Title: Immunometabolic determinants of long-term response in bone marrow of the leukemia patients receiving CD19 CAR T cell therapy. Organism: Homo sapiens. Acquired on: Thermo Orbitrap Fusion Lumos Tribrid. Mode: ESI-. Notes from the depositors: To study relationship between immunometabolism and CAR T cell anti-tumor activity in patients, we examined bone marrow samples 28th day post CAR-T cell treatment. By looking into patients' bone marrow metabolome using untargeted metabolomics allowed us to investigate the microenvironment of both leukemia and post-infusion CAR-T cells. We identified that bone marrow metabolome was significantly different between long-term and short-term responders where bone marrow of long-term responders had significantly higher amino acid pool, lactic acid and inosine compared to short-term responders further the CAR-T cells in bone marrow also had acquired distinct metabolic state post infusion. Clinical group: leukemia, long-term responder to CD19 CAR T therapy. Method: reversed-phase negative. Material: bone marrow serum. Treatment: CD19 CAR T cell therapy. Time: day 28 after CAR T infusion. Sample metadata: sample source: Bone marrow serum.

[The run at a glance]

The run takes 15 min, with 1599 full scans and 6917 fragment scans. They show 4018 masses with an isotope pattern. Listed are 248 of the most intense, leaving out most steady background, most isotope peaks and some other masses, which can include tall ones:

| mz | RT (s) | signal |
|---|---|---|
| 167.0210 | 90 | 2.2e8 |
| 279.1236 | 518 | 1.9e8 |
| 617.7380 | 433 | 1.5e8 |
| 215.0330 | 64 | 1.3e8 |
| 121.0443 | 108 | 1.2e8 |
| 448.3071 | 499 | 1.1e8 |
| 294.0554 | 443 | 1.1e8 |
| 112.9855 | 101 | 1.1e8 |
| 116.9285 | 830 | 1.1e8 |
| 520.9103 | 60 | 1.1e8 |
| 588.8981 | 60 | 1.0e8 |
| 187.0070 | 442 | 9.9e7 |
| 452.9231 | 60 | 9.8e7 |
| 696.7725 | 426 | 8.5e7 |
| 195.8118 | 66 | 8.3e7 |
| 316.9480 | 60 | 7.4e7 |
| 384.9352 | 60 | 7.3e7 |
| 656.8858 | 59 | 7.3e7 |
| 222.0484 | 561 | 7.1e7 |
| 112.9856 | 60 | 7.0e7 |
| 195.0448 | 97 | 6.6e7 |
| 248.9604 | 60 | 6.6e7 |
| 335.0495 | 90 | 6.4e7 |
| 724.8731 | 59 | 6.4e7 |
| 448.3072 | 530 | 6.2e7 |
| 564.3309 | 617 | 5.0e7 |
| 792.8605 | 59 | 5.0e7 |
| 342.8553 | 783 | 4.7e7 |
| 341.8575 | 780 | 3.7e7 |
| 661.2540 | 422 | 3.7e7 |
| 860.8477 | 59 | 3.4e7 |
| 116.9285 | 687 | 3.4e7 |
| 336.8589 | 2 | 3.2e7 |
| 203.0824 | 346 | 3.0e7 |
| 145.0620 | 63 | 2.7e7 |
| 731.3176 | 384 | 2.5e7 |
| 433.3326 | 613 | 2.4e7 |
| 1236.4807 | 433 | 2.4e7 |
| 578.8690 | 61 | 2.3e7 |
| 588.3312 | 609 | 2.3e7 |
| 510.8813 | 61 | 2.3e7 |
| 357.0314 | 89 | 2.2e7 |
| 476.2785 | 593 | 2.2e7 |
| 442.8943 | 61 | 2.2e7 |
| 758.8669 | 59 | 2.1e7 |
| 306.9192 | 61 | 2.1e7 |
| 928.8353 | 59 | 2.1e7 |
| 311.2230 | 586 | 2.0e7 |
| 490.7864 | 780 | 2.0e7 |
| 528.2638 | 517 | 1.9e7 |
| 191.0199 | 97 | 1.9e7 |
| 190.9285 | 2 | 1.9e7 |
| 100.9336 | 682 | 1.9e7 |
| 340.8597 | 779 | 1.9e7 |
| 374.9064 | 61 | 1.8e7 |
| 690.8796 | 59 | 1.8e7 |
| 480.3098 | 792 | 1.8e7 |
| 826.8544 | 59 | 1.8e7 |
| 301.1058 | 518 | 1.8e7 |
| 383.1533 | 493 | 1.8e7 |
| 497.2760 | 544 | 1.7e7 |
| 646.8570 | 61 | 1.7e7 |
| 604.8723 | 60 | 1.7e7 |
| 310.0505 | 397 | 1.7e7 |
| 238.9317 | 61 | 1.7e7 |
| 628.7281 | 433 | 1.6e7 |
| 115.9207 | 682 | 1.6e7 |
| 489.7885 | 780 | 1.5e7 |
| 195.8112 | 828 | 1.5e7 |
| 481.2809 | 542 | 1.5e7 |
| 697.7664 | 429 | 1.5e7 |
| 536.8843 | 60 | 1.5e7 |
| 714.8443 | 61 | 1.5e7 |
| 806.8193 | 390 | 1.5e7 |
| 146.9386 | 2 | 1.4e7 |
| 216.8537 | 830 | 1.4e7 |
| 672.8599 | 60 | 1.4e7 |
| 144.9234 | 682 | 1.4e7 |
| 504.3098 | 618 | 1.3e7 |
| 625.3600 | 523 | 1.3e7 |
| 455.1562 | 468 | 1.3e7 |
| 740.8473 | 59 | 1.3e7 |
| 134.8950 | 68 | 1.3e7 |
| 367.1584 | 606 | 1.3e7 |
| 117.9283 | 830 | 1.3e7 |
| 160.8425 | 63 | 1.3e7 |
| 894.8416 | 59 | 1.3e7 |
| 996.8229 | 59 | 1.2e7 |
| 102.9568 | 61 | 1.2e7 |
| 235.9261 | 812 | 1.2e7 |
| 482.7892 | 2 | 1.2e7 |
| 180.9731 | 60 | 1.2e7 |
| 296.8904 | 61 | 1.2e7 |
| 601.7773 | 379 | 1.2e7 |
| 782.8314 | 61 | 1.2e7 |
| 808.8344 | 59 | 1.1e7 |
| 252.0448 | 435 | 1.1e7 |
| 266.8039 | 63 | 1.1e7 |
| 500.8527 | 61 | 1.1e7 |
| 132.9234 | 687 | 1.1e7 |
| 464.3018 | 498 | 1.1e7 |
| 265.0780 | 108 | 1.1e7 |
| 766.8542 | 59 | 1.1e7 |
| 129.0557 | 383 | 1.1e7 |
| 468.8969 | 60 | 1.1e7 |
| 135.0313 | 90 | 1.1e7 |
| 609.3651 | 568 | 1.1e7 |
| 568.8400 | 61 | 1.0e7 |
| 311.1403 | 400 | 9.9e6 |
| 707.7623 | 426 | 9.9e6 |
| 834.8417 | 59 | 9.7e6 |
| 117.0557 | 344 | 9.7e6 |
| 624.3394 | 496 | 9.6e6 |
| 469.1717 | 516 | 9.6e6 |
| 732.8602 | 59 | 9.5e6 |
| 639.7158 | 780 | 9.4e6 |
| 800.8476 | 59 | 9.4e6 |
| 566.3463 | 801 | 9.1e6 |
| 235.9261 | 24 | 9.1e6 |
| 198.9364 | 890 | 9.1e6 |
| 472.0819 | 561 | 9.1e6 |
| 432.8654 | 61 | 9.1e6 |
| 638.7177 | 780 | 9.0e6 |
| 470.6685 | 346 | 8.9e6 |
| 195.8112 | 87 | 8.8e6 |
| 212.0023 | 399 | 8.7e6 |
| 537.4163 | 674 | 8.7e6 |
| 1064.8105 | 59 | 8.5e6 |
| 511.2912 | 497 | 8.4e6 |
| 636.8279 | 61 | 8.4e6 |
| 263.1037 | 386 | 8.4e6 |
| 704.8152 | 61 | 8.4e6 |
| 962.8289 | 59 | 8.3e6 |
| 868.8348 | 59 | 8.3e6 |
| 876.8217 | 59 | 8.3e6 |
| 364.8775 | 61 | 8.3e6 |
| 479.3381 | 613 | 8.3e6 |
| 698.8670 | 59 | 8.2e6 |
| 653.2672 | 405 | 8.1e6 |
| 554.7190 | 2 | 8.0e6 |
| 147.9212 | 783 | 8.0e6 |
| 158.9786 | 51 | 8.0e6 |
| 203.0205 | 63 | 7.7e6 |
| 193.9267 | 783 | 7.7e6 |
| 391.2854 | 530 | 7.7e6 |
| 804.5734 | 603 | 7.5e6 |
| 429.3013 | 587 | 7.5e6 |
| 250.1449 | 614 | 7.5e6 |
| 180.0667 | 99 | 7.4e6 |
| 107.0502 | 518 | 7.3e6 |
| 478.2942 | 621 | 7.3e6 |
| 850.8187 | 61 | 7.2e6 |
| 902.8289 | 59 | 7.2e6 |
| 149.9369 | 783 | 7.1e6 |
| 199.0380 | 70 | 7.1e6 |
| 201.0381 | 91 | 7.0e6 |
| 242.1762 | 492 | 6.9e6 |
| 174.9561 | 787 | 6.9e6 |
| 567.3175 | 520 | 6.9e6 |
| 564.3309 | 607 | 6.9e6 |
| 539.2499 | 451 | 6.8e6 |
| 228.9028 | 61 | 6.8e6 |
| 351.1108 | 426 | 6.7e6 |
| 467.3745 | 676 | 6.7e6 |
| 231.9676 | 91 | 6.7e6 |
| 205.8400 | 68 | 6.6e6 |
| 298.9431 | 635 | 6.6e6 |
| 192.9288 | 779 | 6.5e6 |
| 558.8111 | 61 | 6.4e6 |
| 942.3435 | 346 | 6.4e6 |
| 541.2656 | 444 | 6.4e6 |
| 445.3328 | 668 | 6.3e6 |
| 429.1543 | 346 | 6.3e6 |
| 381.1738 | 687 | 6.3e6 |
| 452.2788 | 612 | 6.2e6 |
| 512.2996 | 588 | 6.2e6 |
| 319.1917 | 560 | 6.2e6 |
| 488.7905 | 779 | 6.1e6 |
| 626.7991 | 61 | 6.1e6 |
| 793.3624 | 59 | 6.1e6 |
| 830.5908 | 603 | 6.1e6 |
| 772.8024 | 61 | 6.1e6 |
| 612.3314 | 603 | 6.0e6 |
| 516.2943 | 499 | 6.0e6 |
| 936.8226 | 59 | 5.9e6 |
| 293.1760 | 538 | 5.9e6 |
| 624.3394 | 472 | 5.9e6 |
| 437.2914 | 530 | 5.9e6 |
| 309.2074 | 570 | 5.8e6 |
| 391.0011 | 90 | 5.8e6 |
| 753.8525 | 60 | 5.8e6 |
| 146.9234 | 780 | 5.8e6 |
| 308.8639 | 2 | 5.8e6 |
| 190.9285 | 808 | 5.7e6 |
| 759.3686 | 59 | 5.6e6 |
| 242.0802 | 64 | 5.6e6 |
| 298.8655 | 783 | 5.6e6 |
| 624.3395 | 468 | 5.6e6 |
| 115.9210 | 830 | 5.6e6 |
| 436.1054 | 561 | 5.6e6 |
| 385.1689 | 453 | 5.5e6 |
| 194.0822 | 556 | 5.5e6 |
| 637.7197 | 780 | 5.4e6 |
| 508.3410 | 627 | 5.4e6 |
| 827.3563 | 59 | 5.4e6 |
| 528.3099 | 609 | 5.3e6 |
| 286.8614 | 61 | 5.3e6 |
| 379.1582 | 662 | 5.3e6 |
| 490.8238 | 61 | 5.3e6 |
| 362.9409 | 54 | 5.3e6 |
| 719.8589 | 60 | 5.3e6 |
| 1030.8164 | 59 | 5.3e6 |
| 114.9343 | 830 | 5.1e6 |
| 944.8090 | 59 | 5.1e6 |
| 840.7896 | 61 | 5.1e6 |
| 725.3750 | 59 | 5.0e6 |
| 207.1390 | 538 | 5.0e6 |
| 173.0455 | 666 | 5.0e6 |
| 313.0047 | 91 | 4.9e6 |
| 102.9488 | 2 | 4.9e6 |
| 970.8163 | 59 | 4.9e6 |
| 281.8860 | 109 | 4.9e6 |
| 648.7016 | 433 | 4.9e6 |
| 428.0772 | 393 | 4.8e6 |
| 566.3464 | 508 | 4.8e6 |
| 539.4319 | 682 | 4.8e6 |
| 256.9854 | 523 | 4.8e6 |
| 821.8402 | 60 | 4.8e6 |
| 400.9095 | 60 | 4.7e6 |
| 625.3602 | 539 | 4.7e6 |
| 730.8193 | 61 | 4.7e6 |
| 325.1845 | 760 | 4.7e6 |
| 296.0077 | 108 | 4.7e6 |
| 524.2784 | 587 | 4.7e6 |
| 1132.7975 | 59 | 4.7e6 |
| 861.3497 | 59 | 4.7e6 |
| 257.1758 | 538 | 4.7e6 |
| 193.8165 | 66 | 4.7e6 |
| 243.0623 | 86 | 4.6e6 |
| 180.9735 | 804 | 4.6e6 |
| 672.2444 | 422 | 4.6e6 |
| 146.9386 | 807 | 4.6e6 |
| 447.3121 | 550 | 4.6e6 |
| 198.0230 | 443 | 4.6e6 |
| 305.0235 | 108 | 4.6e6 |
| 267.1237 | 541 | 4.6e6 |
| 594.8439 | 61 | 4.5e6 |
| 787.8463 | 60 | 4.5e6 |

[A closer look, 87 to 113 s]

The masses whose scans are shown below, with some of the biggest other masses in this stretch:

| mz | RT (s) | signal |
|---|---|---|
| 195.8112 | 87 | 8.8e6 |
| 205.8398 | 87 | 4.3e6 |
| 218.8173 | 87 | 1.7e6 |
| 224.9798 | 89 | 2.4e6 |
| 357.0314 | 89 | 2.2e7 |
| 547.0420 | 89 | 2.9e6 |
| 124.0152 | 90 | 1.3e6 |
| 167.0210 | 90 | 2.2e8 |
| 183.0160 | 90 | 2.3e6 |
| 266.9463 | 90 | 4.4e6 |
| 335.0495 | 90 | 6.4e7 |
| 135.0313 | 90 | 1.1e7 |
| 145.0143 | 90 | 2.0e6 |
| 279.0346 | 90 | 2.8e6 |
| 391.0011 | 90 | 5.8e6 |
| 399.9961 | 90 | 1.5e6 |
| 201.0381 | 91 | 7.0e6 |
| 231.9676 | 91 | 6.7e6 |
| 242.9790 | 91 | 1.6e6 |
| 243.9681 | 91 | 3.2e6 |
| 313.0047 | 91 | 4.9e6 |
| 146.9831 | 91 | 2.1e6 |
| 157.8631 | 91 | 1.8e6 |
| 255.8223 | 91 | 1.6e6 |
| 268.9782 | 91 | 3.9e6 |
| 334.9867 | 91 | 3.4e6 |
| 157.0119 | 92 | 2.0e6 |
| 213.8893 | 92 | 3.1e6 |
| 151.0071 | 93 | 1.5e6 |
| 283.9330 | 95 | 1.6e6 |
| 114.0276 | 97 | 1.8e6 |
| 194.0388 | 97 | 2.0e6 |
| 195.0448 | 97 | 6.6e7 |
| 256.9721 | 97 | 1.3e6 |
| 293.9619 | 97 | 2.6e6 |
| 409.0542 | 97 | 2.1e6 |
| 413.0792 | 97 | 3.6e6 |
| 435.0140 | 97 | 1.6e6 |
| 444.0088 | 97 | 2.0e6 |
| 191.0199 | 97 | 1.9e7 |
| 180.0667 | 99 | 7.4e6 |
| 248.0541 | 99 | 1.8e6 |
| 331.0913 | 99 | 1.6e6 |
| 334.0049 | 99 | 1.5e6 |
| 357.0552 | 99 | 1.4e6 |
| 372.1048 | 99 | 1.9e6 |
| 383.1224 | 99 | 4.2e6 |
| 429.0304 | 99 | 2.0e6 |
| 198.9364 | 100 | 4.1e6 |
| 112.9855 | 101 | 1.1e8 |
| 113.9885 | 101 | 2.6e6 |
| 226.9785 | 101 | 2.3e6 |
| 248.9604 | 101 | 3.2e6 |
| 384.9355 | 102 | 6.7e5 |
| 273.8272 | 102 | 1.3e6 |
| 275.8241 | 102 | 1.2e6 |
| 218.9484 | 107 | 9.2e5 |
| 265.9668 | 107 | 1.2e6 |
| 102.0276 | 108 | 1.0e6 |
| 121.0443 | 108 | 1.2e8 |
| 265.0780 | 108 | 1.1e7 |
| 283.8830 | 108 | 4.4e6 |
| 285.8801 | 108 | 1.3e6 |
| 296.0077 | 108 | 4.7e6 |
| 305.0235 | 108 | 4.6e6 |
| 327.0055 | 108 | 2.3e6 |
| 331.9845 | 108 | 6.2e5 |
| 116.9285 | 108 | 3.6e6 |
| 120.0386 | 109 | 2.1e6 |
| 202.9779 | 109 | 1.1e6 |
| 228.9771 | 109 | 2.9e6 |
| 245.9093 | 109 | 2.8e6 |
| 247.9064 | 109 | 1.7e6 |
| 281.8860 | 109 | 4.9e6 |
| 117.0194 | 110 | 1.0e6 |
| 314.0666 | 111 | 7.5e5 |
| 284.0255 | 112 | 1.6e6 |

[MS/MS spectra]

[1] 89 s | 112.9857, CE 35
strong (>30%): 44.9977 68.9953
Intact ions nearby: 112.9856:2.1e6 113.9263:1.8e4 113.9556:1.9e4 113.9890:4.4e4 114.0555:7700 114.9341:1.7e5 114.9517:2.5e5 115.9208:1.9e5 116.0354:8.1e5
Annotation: [M-H]- of C2HF3O2, probably Trifluoroacetic acid, O=C(O)C(F)(F)F. Estimated probability 0.81. Class: Carboxylic acids and derivatives.
Ranked candidates for C2HF3O2 [M-H]-: Trifluoroacetic acid, O=C(O)C(F)(F)F: 81%; none of these: 19%
Peaks: 68.9953 CF3- (CO2 lost)

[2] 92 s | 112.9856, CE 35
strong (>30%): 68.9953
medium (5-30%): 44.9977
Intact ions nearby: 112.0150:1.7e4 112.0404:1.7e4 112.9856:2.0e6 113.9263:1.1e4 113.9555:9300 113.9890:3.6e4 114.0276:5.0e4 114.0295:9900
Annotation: Tentatively Trifluoroacetic acid, O=C(O)C(F)(F)F (C2HF3O2, [M-H]-). Estimated probability 0.63. Class: Carboxylic acids and derivatives.
Ranked candidates for C2HF3O2 [M-H]-: Trifluoroacetic acid, O=C(O)C(F)(F)F: 63%; none of these: 37%
Peaks: 68.9953 CF3- (CO2 lost)

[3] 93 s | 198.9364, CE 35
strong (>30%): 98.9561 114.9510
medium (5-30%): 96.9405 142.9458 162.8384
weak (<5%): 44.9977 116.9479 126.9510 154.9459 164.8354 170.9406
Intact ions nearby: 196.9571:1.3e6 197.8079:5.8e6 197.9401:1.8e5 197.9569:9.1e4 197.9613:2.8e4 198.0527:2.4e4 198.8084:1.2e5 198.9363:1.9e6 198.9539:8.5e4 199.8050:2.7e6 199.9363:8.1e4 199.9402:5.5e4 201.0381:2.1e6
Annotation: Reads as inorganic or metal-containing ion. Estimated probability 0.80.

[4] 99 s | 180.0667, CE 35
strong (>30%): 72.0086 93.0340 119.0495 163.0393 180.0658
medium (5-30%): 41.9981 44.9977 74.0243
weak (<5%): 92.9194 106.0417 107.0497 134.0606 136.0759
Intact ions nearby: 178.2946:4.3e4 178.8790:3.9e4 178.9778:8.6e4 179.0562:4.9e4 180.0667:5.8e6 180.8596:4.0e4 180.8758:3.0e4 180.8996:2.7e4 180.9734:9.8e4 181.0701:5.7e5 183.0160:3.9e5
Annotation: [M-H]- of Tyrosine (C9H11NO3); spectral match. NC(Cc1ccc(O)cc1)C(=O)O.
Peaks: 41.9981 CNO-; 44.9977 CHO2-; 72.0086 C2H2NO2-; 74.0243 C2H4NO2- glycinate; 93.0340 C6H5O- (C3H5NO2 lost); 107.0497 C7H7O- (C2H3NO2 lost); 119.0495 C8H7O- (CH3NO2 lost); 134.0606 C8H8NO- (CH2O2 lost); 163.0393 C9H7O3- (NH3 lost); 180.0658 C9H10NO3- precursor

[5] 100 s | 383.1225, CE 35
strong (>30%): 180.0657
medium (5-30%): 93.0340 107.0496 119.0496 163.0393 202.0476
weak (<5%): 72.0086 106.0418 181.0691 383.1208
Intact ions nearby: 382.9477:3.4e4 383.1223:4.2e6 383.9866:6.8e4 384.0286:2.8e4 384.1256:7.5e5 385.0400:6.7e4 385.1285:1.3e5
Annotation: Elutes with scan 4, and together they fit one molecule, C9H11NO3, as [M-H]- there and [2M+Na-2H]- here. Neutral formula C9H11NO3 ([2M+Na-2H]-); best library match Tyrosine, SMILES NC(Cc1ccc(O)cc1)C(=O)O. Compound class: Organic acids and derivatives > Carboxylic acids and derivatives.
Peaks: 72.0086 C2H2NO2-; 93.0340 C6H5O-; 119.0496 C8H7O-; 163.0393 C9H7O3-; 180.0657 C9H10NO3-; 202.0476 C9H9NNaO3-; 383.1208 C18H20N2NaO6- precursor

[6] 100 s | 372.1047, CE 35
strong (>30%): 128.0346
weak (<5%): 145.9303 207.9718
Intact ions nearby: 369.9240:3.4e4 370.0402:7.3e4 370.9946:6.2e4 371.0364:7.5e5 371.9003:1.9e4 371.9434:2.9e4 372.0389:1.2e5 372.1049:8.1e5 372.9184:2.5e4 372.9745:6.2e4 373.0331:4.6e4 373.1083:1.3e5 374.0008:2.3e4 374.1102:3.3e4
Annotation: Candidate ion formulas, none certain: C14H18N3O9- 0.92. Top candidate: [M-H]- of C14H19N3O9.

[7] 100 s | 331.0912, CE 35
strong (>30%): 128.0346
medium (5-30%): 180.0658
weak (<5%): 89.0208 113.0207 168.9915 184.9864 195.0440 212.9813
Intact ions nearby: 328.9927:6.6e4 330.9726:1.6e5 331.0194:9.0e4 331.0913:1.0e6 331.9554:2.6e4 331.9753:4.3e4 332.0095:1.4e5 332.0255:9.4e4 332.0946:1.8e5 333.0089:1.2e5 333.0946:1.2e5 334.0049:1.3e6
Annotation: Candidate ion formulas, none certain: C14H14F3N2O4- 0.34.

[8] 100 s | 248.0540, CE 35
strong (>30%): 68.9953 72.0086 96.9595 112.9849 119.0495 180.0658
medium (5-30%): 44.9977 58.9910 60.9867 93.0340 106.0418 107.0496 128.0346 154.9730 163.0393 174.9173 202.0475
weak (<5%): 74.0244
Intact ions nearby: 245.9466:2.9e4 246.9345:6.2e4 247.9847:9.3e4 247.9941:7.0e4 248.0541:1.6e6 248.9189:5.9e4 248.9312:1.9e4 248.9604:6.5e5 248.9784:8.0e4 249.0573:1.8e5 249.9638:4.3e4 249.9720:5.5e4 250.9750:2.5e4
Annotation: Elutes with scan 4, and together they fit one molecule, C9H11NO3, as [M-H]- there and [M-H+HCOONa]- here. That would make the ion C10H11NNaO5-.
Peaks: 44.9977 CHO2-; 68.9953 CH2NaO2-; 72.0086 C2H2NO2-; 93.0340 C6H5O-; 107.0496 C7H7O-; 112.9849 C2H2NaO4-; 119.0495 C8H7O-; 128.0346 C5H6NO3-; 163.0393 C9H7O3- (CH4NNaO2 lost); 180.0658 C9H10NO3- (CHNaO2 lost); 202.0475 C9H9NNaO3- (CH2O2 lost)

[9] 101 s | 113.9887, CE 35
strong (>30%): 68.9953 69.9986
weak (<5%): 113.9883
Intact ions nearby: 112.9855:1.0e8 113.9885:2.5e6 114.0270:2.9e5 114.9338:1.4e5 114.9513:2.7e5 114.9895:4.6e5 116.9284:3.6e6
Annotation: [M-H]- of C2HF3O2, probably Trifluoroacetic acid, O=C(O)C(F)(F)F. Estimated probability 0.76. Class: Carboxylic acids and derivatives. What was isolated is the M+1 isotope of that ion.

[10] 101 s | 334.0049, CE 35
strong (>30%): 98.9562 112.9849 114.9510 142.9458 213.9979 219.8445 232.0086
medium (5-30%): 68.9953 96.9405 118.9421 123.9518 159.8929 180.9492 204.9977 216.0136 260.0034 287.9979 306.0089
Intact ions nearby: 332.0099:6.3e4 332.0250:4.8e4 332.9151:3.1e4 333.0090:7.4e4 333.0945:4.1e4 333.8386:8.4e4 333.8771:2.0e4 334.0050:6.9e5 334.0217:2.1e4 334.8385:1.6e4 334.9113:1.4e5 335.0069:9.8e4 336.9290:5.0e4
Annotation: Losses from the precursor: CO to 306.0089, CH2O2 to 287.9979, C2H2O3 to 260.0034.

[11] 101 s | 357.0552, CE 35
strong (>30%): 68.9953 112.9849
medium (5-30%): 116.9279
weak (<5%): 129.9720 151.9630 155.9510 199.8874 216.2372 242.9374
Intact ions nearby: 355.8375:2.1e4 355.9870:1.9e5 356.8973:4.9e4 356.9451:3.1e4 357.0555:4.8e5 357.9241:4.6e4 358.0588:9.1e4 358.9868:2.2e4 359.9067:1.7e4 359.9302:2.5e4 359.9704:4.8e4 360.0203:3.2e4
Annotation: Reads as inorganic or metal-containing ion. Estimated probability 0.80.

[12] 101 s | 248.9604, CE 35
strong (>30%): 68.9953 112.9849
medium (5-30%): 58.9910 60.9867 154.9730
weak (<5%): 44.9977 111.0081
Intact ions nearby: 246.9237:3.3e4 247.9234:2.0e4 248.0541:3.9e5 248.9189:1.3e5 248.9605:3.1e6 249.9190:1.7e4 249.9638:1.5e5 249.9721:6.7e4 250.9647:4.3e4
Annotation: This mass peaks at the same time as that of scan 1, and together they fit one molecule, C2HF3O2, as [M-H]- there and [2M+Na-2H]- here. So this ion is probably C4F6NaO4-.
Peaks: 68.9953 CF3-; 112.9849 C2F3O2-; 154.9730 C2F4NaO2- (C2F2O2 lost)

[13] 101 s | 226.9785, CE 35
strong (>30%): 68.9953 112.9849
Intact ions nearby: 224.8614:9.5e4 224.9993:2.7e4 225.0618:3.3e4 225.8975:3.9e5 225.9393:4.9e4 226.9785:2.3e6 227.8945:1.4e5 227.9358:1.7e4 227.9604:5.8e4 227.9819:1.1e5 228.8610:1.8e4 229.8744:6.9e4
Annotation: This mass peaks at the same time as that of scan 1, and together they fit one molecule, C2HF3O2, as [M-H]- there and [2M-H]- here. So this ion is probably C4HF6O4-.
Peaks: 68.9953 CF3-; 112.9849 C2F3O2-

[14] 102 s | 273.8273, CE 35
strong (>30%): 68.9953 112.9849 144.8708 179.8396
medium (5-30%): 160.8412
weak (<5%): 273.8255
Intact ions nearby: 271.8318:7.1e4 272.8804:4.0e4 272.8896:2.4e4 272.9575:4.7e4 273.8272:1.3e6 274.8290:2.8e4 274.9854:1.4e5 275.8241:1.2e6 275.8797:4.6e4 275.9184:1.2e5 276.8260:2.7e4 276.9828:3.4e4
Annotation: Reads as inorganic or metal-containing ion. Estimated probability 0.80.

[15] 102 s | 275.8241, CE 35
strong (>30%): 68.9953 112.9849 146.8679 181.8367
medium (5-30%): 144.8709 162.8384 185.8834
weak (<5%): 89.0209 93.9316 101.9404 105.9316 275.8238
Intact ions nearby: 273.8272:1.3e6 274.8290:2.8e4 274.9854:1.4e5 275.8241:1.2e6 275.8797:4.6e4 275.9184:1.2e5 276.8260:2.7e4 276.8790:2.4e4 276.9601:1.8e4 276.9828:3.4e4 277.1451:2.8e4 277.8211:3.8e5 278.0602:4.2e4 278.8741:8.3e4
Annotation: Reads as inorganic or metal-containing ion. Estimated probability 0.80.

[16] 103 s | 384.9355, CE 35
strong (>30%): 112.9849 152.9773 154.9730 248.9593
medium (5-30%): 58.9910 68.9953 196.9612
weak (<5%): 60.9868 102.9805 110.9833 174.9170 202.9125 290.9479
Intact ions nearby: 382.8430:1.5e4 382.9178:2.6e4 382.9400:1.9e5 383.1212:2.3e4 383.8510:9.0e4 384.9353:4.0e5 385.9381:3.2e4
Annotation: Reads as inorganic or metal-containing ion. Estimated probability 0.80.

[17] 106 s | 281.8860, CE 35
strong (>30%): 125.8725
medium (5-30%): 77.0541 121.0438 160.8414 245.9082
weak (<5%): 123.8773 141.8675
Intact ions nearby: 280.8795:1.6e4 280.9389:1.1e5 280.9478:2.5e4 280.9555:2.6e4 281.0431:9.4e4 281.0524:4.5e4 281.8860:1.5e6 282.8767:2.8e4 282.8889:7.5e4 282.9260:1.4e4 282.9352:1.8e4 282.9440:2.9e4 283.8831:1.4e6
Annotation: Reads as inorganic or metal-containing ion. Estimated probability 0.80.

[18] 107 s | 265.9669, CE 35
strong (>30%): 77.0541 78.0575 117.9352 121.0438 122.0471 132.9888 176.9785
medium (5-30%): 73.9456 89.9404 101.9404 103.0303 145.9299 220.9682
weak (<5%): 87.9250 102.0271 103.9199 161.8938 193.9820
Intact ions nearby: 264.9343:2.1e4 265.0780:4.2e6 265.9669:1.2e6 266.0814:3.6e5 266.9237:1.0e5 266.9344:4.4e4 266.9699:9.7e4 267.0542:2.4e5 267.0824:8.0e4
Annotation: Reads as inorganic or metal-containing ion. Estimated probability 0.80.

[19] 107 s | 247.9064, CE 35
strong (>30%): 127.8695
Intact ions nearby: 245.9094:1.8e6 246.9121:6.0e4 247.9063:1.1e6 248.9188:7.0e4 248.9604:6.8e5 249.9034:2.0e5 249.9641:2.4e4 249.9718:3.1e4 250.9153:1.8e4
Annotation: Reads as inorganic or metal-containing ion. A better scan would help confirm this. Estimated probability 0.78.

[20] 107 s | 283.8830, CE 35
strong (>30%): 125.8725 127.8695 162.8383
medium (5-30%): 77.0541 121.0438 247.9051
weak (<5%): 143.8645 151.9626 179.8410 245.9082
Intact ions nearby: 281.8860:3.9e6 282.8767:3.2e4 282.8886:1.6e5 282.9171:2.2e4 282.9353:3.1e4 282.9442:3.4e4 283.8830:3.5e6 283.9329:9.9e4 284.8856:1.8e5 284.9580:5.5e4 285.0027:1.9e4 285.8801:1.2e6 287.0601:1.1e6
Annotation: Reads as inorganic or metal-containing ion. Estimated probability 0.80.

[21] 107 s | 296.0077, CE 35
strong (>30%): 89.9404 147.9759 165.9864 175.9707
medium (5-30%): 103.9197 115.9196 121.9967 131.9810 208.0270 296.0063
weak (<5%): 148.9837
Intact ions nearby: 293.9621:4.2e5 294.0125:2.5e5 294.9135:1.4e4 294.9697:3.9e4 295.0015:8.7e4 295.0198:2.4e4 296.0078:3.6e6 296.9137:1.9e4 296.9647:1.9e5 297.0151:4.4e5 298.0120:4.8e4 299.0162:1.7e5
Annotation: Reads as inorganic or metal-containing ion. Estimated probability 0.80.

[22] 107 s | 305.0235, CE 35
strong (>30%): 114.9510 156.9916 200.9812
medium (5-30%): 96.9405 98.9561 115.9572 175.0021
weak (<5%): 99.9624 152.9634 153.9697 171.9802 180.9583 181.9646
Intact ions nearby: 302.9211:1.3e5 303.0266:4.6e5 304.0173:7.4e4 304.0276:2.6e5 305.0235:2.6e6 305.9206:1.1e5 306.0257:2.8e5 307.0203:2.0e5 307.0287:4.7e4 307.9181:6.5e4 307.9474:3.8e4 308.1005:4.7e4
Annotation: Reads as inorganic or metal-containing ion. Estimated probability 0.80.

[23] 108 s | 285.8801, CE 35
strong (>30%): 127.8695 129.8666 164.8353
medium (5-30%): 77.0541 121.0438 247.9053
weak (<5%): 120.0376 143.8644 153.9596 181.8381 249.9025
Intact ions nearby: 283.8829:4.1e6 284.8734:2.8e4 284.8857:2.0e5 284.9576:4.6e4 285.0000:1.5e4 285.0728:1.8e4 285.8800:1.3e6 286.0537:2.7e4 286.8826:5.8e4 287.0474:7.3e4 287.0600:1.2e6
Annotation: Reads as inorganic or metal-containing ion. Estimated probability 0.80.

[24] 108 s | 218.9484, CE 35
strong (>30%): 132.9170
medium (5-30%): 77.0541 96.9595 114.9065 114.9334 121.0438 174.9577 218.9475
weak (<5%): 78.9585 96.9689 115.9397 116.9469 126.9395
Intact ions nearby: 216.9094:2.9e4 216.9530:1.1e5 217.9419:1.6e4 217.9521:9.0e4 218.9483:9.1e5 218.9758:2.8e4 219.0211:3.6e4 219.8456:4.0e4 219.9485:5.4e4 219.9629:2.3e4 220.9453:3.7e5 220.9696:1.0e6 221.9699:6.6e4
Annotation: Reads as inorganic or metal-containing ion. Estimated probability 0.80.

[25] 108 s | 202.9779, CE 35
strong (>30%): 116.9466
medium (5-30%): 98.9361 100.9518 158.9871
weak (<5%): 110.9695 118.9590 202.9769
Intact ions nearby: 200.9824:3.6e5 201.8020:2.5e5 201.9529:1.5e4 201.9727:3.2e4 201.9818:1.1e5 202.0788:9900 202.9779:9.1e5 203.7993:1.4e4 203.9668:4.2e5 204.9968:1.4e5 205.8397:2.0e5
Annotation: Reads as inorganic or metal-containing ion. Estimated probability 0.80.

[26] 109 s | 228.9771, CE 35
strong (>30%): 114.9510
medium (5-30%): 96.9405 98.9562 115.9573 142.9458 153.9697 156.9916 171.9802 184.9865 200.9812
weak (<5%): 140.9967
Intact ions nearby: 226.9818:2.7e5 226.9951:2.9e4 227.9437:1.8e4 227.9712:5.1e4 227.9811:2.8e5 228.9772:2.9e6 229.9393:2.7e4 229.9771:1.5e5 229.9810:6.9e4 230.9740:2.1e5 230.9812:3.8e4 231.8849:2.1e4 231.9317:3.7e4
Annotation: Reads as inorganic or metal-containing ion. Estimated probability 0.80.

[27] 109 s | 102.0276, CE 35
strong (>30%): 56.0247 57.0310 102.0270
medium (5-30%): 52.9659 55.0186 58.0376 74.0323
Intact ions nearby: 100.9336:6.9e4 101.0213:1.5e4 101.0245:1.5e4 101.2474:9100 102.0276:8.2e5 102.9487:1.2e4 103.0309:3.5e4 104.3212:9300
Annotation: Losses from the precursor: CO2 to 58.0376.

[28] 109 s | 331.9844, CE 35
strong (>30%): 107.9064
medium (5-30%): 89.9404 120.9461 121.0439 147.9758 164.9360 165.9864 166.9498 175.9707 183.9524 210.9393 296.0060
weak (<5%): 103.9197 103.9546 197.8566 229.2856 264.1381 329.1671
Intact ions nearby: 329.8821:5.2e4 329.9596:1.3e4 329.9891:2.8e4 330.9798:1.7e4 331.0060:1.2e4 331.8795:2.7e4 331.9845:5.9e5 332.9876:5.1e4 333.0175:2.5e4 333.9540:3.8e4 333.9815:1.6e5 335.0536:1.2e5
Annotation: Reads as inorganic or metal-containing ion. Estimated probability 0.65.

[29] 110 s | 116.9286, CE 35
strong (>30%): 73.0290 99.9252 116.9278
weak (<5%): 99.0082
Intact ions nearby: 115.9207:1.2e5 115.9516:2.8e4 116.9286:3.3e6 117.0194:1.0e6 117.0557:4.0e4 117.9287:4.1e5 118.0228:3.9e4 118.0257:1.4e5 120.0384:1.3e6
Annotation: Reads as inorganic or metal-containing ion. A better scan would help confirm this. Estimated probability 0.78.

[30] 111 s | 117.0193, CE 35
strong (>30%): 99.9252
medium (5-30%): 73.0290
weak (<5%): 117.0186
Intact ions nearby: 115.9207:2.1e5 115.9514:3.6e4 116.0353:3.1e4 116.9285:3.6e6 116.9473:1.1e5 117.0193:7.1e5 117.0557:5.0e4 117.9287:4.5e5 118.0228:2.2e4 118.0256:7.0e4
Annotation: Tentatively Succinic acid, O=C(O)CCC(=O)O (C4H6O4, [M-H]-). Much of the strong signal is not assigned to this ion. The spectrum may be mixed.

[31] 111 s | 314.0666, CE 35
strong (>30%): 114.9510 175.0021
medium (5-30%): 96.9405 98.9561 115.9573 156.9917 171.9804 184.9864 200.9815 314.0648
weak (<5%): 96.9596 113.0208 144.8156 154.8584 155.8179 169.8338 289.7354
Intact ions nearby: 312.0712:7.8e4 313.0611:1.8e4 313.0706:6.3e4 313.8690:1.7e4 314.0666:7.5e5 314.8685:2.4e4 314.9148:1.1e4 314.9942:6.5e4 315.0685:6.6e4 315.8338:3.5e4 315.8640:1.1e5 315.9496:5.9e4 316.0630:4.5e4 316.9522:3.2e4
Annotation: Reads as inorganic or metal-containing ion. Estimated probability 0.80.

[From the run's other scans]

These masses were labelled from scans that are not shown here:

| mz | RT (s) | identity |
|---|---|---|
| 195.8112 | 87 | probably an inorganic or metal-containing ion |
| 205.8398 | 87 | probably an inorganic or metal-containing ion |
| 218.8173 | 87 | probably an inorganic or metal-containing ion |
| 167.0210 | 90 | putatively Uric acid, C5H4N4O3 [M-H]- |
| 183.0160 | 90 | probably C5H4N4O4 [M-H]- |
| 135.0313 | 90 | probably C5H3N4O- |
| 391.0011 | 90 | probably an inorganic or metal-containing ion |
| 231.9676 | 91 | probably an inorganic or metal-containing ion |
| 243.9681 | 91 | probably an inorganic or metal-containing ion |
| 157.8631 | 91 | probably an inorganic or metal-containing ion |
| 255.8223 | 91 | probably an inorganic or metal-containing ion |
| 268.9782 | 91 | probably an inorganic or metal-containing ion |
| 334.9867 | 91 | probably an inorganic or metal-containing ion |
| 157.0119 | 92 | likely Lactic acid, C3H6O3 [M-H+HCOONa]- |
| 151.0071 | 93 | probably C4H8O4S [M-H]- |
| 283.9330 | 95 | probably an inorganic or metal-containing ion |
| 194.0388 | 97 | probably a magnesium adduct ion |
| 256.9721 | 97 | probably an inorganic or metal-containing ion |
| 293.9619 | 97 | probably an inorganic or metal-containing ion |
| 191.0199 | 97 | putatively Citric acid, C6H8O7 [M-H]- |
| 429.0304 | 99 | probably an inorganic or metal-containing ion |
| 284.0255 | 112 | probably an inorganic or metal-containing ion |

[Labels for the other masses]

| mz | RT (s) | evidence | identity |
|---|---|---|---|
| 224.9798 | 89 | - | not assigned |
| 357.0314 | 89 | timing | probably [2M+Na-2H]- of the molecule that gives 167.0210 (putatively Uric acid) |
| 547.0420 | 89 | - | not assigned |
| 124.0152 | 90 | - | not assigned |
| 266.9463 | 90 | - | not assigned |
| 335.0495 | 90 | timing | probably [2M-H]- of the molecule that gives 167.0210 (putatively Uric acid) |
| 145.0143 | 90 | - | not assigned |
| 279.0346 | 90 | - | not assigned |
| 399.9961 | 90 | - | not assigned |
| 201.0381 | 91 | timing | probably [2M+Na-2H]- of the molecule that gives 157.0119 (likely Lactic acid) |
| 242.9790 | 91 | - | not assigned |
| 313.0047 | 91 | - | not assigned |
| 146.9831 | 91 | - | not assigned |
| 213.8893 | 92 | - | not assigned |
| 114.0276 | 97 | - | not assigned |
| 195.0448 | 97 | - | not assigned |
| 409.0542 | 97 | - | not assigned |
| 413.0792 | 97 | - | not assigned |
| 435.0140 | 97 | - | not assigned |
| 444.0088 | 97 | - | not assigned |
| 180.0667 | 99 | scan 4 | putatively Tyrosine, C9H11NO3 [M-H]- |
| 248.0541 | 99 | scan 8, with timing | probably [M-H+HCOONa]- of the molecule that gives 180.0667 (putatively Tyrosine) |
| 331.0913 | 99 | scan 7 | not assigned |
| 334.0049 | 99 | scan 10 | not assigned |
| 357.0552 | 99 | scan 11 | probably an inorganic or metal-containing ion |
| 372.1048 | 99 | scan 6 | not assigned |
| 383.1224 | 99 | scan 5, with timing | probably [2M+Na-2H]- of the molecule that gives 180.0667 (putatively Tyrosine) |
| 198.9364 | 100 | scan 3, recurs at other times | probably an inorganic or metal-containing ion (perhaps background, or a peak's tail) |
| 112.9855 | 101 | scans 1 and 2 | likely Trifluoroacetic acid, C2HF3O2 [M-H]-, usually a lab contaminant |
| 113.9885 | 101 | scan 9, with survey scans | probably an isotope peak of 112.9855 |
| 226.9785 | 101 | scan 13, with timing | probably [2M-H]- of the molecule that gives 112.9855 (likely Trifluoroacetic acid), usually a lab contaminant |
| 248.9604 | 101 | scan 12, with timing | probably [2M+Na-2H]- of the molecule that gives 112.9855 (likely Trifluoroacetic acid), usually a lab contaminant |
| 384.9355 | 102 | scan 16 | probably an inorganic or metal-containing ion |
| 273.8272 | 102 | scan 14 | probably an inorganic or metal-containing ion |
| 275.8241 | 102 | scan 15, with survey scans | probably an isotope peak of 273.8272 |
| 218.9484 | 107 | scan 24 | probably an inorganic or metal-containing ion |
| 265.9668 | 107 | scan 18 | probably an inorganic or metal-containing ion |
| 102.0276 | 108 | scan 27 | not assigned |
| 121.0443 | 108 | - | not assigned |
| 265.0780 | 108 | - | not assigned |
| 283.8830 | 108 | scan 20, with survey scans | probably an isotope peak of 281.8860 |
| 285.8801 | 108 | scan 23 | probably an inorganic or metal-containing ion |
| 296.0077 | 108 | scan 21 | probably an inorganic or metal-containing ion |
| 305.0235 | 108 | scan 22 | probably an inorganic or metal-containing ion |
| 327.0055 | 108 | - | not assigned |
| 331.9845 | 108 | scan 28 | probably an inorganic or metal-containing ion |
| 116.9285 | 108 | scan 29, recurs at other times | probably an inorganic or metal-containing ion (perhaps background, or a peak's tail) |
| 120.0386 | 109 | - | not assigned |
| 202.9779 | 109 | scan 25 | probably an inorganic or metal-containing ion |
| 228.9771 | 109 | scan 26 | probably an inorganic or metal-containing ion |
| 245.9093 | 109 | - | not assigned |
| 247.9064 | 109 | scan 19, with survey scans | probably an isotope peak of 245.9093 |
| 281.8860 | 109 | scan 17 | probably an inorganic or metal-containing ion |
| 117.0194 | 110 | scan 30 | tentatively Succinic acid, C4H6O4 [M-H]- (the spectrum may be mixed) |
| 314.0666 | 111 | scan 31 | probably an inorganic or metal-containing ion |

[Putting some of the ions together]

- At 90 s, 3 masses probably come from one molecule, putatively Uric acid (C5H4N4O3): 167.0210 [M-H]-, 335.0495 [2M-H]- and 357.0314 [2M+Na-2H]-.
- At 92 s, 2 masses probably come from one molecule, likely Lactic acid (C3H6O3): 157.0119 [M-H+HCOONa]- and 201.0381 [2M+Na-2H]-.
- At 99 s, 3 masses probably come from one molecule, putatively Tyrosine (C9H11NO3): 180.0667 [M-H]-, 248.0541 [M-H+HCOONa]- and 383.1224 [2M+Na-2H]-.
- At 101 s, 3 masses probably come from one molecule, likely Trifluoroacetic acid (C2HF3O2), usually a lab contaminant: 112.9855 [M-H]-, 226.9785 [2M-H]- and 248.9604 [2M+Na-2H]-.